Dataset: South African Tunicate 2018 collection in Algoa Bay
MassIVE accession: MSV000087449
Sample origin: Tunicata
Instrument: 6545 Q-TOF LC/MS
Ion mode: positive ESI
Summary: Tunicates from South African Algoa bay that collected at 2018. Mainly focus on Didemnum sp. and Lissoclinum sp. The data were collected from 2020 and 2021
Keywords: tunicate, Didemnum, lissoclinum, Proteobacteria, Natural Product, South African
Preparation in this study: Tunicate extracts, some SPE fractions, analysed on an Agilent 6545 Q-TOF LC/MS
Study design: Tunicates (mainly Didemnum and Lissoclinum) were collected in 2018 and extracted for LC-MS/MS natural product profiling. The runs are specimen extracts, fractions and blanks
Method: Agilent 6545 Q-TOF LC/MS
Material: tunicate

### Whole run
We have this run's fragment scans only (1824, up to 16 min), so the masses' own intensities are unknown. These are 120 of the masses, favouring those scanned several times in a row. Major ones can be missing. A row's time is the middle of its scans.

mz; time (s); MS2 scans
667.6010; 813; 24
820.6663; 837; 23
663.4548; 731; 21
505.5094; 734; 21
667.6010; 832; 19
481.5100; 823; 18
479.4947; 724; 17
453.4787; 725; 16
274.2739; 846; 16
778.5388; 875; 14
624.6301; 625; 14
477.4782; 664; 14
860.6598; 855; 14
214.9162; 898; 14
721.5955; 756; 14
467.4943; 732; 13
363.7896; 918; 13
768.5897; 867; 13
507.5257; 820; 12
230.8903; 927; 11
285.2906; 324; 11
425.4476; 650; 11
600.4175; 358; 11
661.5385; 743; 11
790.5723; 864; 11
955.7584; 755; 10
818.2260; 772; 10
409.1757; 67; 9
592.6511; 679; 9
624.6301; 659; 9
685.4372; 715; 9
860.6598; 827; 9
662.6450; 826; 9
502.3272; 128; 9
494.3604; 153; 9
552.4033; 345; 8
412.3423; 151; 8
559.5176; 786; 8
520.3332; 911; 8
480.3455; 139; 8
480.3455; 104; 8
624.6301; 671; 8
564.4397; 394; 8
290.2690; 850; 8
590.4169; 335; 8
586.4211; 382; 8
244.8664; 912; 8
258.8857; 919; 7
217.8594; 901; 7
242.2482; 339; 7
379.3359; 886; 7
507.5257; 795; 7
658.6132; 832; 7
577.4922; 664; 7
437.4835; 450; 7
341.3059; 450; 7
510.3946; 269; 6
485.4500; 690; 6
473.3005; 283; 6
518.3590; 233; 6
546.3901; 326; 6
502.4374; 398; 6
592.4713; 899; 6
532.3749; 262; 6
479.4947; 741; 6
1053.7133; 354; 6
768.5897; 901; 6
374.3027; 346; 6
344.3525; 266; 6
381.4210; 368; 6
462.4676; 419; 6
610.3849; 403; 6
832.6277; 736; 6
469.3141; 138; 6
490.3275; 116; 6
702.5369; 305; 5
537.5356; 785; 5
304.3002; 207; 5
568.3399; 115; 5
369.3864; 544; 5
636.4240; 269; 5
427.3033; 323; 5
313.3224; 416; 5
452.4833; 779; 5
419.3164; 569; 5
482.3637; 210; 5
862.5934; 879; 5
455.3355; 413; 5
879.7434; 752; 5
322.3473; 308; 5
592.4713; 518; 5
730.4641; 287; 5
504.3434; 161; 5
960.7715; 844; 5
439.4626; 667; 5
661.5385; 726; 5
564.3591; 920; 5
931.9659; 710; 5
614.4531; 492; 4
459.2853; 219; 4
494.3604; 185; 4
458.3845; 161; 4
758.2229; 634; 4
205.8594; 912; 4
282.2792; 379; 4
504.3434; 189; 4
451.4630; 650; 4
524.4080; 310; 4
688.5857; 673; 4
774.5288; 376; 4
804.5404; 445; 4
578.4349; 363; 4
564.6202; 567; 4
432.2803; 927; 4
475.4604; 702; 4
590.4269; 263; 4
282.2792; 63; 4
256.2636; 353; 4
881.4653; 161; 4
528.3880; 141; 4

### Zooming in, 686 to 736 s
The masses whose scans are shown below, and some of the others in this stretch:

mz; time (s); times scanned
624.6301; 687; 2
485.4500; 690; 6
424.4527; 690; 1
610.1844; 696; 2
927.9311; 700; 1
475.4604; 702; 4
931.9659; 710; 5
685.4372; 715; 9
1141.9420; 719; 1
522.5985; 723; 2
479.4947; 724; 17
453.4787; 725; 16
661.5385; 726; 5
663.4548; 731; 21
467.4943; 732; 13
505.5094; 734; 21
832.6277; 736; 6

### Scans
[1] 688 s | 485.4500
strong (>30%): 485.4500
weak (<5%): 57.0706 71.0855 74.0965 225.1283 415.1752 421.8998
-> By mass alone: 74.0965 C4H12N+, 71.0855 C5H11+. No confident formula. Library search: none.

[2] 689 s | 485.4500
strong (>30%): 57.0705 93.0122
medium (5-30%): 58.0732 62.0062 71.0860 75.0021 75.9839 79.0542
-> By mass alone: 79.0542 C6H7+, 71.0860 C5H11+, 57.0705 C4H9+. No confident formula. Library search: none.

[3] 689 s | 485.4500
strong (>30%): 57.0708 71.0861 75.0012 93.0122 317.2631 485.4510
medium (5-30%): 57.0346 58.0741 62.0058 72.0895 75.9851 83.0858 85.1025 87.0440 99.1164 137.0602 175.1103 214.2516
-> By mass alone: 137.0602 C8H9O2+, 99.1164 C7H15+, 87.0440 C4H7O2+, 83.0858 C6H11+, 71.0861 C5H11+. No confident formula. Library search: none.

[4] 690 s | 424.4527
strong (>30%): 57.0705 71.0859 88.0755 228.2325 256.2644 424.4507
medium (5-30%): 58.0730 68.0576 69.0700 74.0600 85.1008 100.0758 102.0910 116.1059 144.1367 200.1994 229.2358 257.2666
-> Ion C28H58NO+, likely [M+H]+ of C28H57NO; structure open. Estimated probability 0.96.
Chance of each structure for C28H57NO [M+H]+: N-dodecylhexadecanamide, CCCCCCCCCCCCCCCC(=O)NCCCCCCCCCCCC: 0.13 | N-hexadecyldodecanamide, CCCCCCCCCCCCCCCCNC(=O)CCCCCCCCCCC: 0.13 | N-tetradecyltetradecanamide, CCCCCCCCCCCCCCNC(=O)CCCCCCCCCCCCC: 0.06 | something else: 0.68

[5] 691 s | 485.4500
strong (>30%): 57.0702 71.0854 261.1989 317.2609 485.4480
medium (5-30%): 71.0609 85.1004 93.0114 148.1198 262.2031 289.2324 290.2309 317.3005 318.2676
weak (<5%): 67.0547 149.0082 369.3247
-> By mass alone: 71.0854 C5H11+, 71.0609 C3H7N2+, 57.0702 C4H9+. No confident formula. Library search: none.

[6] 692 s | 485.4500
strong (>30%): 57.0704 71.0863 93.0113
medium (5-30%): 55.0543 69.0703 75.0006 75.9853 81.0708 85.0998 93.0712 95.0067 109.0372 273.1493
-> By mass alone: 69.0703 C5H9+, 57.0704 C4H9+, 55.0543 C4H7+. No confident formula. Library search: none.

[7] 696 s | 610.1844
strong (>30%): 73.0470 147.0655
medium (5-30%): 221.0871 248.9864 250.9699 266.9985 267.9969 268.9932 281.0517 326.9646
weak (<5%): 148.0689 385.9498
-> Likely siloxane background ion. Estimated probability 0.95.

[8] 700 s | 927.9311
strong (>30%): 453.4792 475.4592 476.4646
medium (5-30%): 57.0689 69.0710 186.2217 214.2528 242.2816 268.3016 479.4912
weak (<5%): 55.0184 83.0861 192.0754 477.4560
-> Ion C58H120N4NaO2+, likely [2M+Na]+ of C29H60N2O; structure open. This ion alone may not settle the call. Estimated probability 0.75.

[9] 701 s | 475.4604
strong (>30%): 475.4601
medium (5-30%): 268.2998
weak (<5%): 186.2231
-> Appears at about the same time as scan 8, and the two masses fit one molecule, C29H60N2O, as [2M+Na]+ there and [M+Na]+ here. [M+Na]+ of C29H60N2O; a weak lead is 1-dodecyl-3-hexadecylurea, CCCCCCCCCCCCCCCCNC(=O)NCCCCCCCCCCCC or something close to it. This ion alone may not settle the call. Estimated probability 0.64.

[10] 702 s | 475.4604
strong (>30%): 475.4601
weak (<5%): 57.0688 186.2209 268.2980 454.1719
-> Appears at about the same time as scan 8, and together they fit one molecule, C29H60N2O, as [2M+Na]+ there and [M+Na]+ here. The ion is then C29H60N2NaO+.

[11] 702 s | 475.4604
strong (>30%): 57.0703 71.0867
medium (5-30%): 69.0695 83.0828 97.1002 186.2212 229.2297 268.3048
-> Comes out with scan 8, and together they fit one molecule, C29H60N2O, as [2M+Na]+ there and [M+Na]+ here. [M+Na]+ of C29H60N2O; a weak lead is 1-dodecyl-3-hexadecylurea, CCCCCCCCCCCCCCCCNC(=O)NCCCCCCCCCCCC or something close to it. Estimated probability 0.69. Likely class: Organic carbonic acids and derivatives. This ion alone may not settle the call.

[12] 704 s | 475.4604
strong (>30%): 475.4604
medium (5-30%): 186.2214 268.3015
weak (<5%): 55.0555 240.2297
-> Appears at about the same time as scan 8, and the two masses fit one molecule, C29H60N2O, as [2M+Na]+ there and [M+Na]+ here. [M+Na]+ of C29H60N2O; a weak lead is 1-dodecyl-3-hexadecylurea, CCCCCCCCCCCCCCCCNC(=O)NCCCCCCCCCCCC or something close to it. This ion alone may not settle the call. Estimated probability 0.66.

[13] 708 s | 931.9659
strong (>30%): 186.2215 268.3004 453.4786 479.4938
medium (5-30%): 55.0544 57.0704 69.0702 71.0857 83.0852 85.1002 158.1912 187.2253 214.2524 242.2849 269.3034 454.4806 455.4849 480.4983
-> By mass alone: 83.0852 C6H11+, 71.0857 C5H11+, 69.0702 C5H9+, 57.0704 C4H9+, 55.0544 C4H7+. No confident formula. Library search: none.

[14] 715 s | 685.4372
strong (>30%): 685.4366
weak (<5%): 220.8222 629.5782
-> Composition C42H63NaO4P+; not identified further. This ion alone may not settle the call.

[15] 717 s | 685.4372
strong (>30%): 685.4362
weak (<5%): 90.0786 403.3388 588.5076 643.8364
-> Composition C42H63NaO4P+; not identified further. This ion alone may not settle the call.

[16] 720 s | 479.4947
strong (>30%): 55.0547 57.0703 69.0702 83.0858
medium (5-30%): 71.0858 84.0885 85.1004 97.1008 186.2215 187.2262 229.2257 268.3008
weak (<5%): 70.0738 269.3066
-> Assigned ions: 69.0702 C5H9+, 57.0703 C4H9+, 55.0547 C4H7+. Ion C31H63N2O+, likely [M+H]+ of C31H62N2O; structure open. Estimated probability 0.88.
Chance of each structure for C31H62N2O [M+H]+: CCCCCCCCC=CCCCCCCCCNC(=O)NCCCCCCCCCCCC (in silico): 0.21 | something else: 0.79

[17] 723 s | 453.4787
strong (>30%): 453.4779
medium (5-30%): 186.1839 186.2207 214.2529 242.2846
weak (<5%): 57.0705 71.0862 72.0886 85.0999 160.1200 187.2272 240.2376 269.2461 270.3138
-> Tentative composition C29H61N2O+. A better scan would help confirm this. Estimated probability 0.81.

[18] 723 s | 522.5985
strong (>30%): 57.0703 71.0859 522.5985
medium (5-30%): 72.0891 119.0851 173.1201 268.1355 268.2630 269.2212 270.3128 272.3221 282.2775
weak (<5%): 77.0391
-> Composition C36H76N+; not identified further. Estimated probability 0.99.

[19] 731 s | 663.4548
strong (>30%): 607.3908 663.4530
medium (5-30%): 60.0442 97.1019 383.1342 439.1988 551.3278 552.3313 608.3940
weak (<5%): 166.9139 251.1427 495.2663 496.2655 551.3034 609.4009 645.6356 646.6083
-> Precursor loses C4H8 to 607.3908. Ion C42H64O4P+, likely [M+H]+ of C42H63O4P; structure open. A better scan would help confirm this. Estimated probability 0.77.
Chance of each structure for C42H63O4P [M+H]+: Tris(2,4-di-tert-butylphenyl)phosphate, CC(C)(C)c1ccc(OP(=O)(Oc2ccc(C(C)(C)C)cc2C(C)(C)C)Oc2ccc(C(C)(C)C)cc2C(C)(C)C)c(C(C)(C)C)c1: 0.28 | tris(2,5-ditert-butylphenyl) phosphate, CC(C)(C)c1ccc(C(C)(C)C)c(OP(=O)(Oc2cc(C(C)(C)C)ccc2C(C)(C)C)Oc2cc(C(C)(C)C)ccc2C(C)(C)C)c1: 0.03 | something else: 0.69

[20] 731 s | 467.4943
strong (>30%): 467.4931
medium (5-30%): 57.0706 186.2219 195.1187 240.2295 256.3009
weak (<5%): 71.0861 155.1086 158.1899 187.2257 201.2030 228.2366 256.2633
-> Peaks explained: 256.2633 C16H34NO+, 186.2219 C12H28N+, 158.1899 C10H24N+, 71.0861 C5H11+, 57.0706 C4H9+. Composition C30H63N2O+; not identified further.

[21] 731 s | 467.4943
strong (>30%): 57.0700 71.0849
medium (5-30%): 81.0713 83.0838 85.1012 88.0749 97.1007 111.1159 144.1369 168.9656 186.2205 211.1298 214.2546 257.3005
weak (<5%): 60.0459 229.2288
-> Composition C30H63N2O+; not identified further. A better scan would help confirm this. Estimated probability 0.97.

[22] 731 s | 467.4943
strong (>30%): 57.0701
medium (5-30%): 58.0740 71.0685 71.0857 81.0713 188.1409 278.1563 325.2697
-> Composition C30H63N2O+; not identified further. A better scan would help confirm this. Estimated probability 0.95.

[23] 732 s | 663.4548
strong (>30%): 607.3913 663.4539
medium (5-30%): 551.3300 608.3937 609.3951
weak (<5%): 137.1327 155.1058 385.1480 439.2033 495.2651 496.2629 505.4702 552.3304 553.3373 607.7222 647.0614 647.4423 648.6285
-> Precursor loses C4H8 to 607.3913. Ion C42H64O4P+, likely [M+H]+ of C42H63O4P; structure open. A better scan would help confirm this. Estimated probability 0.77.
Chance of each structure for C42H63O4P [M+H]+: Tris(2,4-di-tert-butylphenyl)phosphate, CC(C)(C)c1ccc(OP(=O)(Oc2ccc(C(C)(C)C)cc2C(C)(C)C)Oc2ccc(C(C)(C)C)cc2C(C)(C)C)c(C(C)(C)C)c1: 0.28 | tris(2,5-ditert-butylphenyl) phosphate, CC(C)(C)c1ccc(C(C)(C)C)c(OP(=O)(Oc2cc(C(C)(C)C)ccc2C(C)(C)C)Oc2cc(C(C)(C)C)ccc2C(C)(C)C)c1: 0.03 | something else: 0.69

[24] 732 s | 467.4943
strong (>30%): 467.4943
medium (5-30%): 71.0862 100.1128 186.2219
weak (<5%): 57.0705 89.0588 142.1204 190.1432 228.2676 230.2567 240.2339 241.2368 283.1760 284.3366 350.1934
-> Tentative composition C30H63N2O+. Estimated probability 0.73.
Chance of each structure for C30H62N2O [M+H]+: 27-methyloctacosylurea, CC(C)CCCCCCCCCCCCCCCCCCCCCCCCCCNC(N)=O: 0.05 | nonacosylurea, CCCCCCCCCCCCCCCCCCCCCCCCCCCCCNC(N)=O: 0.05 | something else: 0.90

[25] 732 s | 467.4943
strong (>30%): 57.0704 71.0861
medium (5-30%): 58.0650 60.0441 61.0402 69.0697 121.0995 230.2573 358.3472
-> Fragment formulas: 71.0861 C5H11+, 69.0697 C5H9+, 60.0441 C2H6NO+, 58.0650 C3H8N+, 57.0704 C4H9+. Tentative composition C30H63N2O+. Estimated probability 0.81.

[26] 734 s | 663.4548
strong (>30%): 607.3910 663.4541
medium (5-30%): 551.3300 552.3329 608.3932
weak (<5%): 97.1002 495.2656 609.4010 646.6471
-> Precursor loses C4H8 to 607.3910. Composition C42H64O4P+; not identified further. A better scan would help confirm this. Estimated probability 0.97.
Chance of each structure for C42H63O4P [M+H]+: Tris(2,4-di-tert-butylphenyl)phosphate, CC(C)(C)c1ccc(OP(=O)(Oc2ccc(C(C)(C)C)cc2C(C)(C)C)Oc2ccc(C(C)(C)C)cc2C(C)(C)C)c(C(C)(C)C)c1: 0.16 | tris(2,6-ditert-butylphenyl) phosphate, CC(C)(C)c1cccc(C(C)(C)C)c1OP(=O)(Oc1c(C(C)(C)C)cccc1C(C)(C)C)Oc1c(C(C)(C)C)cccc1C(C)(C)C: 0.05 | something else: 0.79

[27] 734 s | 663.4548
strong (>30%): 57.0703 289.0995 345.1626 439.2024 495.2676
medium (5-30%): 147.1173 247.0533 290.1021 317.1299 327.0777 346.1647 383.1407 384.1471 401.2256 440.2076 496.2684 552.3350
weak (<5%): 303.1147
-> Fragments: 495.2676 C30H40O4P+, 439.2024 C26H32O4P+, 57.0703 C4H9+. Ion C42H64O4P+, likely [M+H]+ of C42H63O4P; structure open. Estimated probability 0.95.
Chance of each structure for C42H63O4P [M+H]+: Tris(2,4-di-tert-butylphenyl)phosphate, CC(C)(C)c1ccc(OP(=O)(Oc2ccc(C(C)(C)C)cc2C(C)(C)C)Oc2ccc(C(C)(C)C)cc2C(C)(C)C)c(C(C)(C)C)c1: 0.20 | tris(3,5-ditert-butylphenyl) phosphate, CC(C)(C)c1cc(OP(=O)(Oc2cc(C(C)(C)C)cc(C(C)(C)C)c2)Oc2cc(C(C)(C)C)cc(C(C)(C)C)c2)cc(C(C)(C)C)c1: 0.15 | tris(2,5-ditert-butylphenyl) phosphate, CC(C)(C)c1ccc(C(C)(C)C)c(OP(=O)(Oc2cc(C(C)(C)C)ccc2C(C)(C)C)Oc2cc(C(C)(C)C)ccc2C(C)(C)C)c1: 0.03 | tris(3,4-ditert-butylphenyl) phosphate, CC(C)(C)c1ccc(OP(=O)(Oc2ccc(C(C)(C)C)c(C(C)(C)C)c2)Oc2ccc(C(C)(C)C)c(C(C)(C)C)c2)cc1C(C)(C)C: 0.03 | something else: 0.59

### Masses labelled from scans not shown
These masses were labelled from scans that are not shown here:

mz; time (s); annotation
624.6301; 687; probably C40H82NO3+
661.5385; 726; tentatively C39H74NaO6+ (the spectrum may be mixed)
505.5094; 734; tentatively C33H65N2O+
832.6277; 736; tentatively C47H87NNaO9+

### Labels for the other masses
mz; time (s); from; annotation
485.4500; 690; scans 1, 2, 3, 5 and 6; unknown
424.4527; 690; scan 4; probably C28H57NO [M+H]+
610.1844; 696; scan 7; probably a siloxane background ion
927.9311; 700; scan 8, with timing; probably [2M+Na]+ of the molecule that gives 475.4604 (tentatively 1-dodecyl-3-hexadecylurea or an isomer), usually a lab contaminant
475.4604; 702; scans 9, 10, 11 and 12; tentatively 1-dodecyl-3-hexadecylurea or an isomer, C29H60N2O [M+Na]+, usually a lab contaminant
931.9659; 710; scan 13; unknown
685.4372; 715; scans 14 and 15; probably C42H63NaO4P+
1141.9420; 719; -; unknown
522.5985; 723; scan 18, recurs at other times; C36H76N+ (perhaps background, or a peak's tail)
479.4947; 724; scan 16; probably C31H62N2O [M+H]+
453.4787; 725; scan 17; tentatively C29H61N2O+
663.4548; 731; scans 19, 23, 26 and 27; probably C42H63O4P [M+H]+
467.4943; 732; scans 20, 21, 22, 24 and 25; probably C30H63N2O+

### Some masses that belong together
- At 702 s, 2 masses probably come from one molecule, tentatively 1-dodecyl-3-hexadecylurea or an isomer (C29H60N2O), usually a lab contaminant: 475.4604 [M+Na]+ and 927.9311 [2M+Na]+.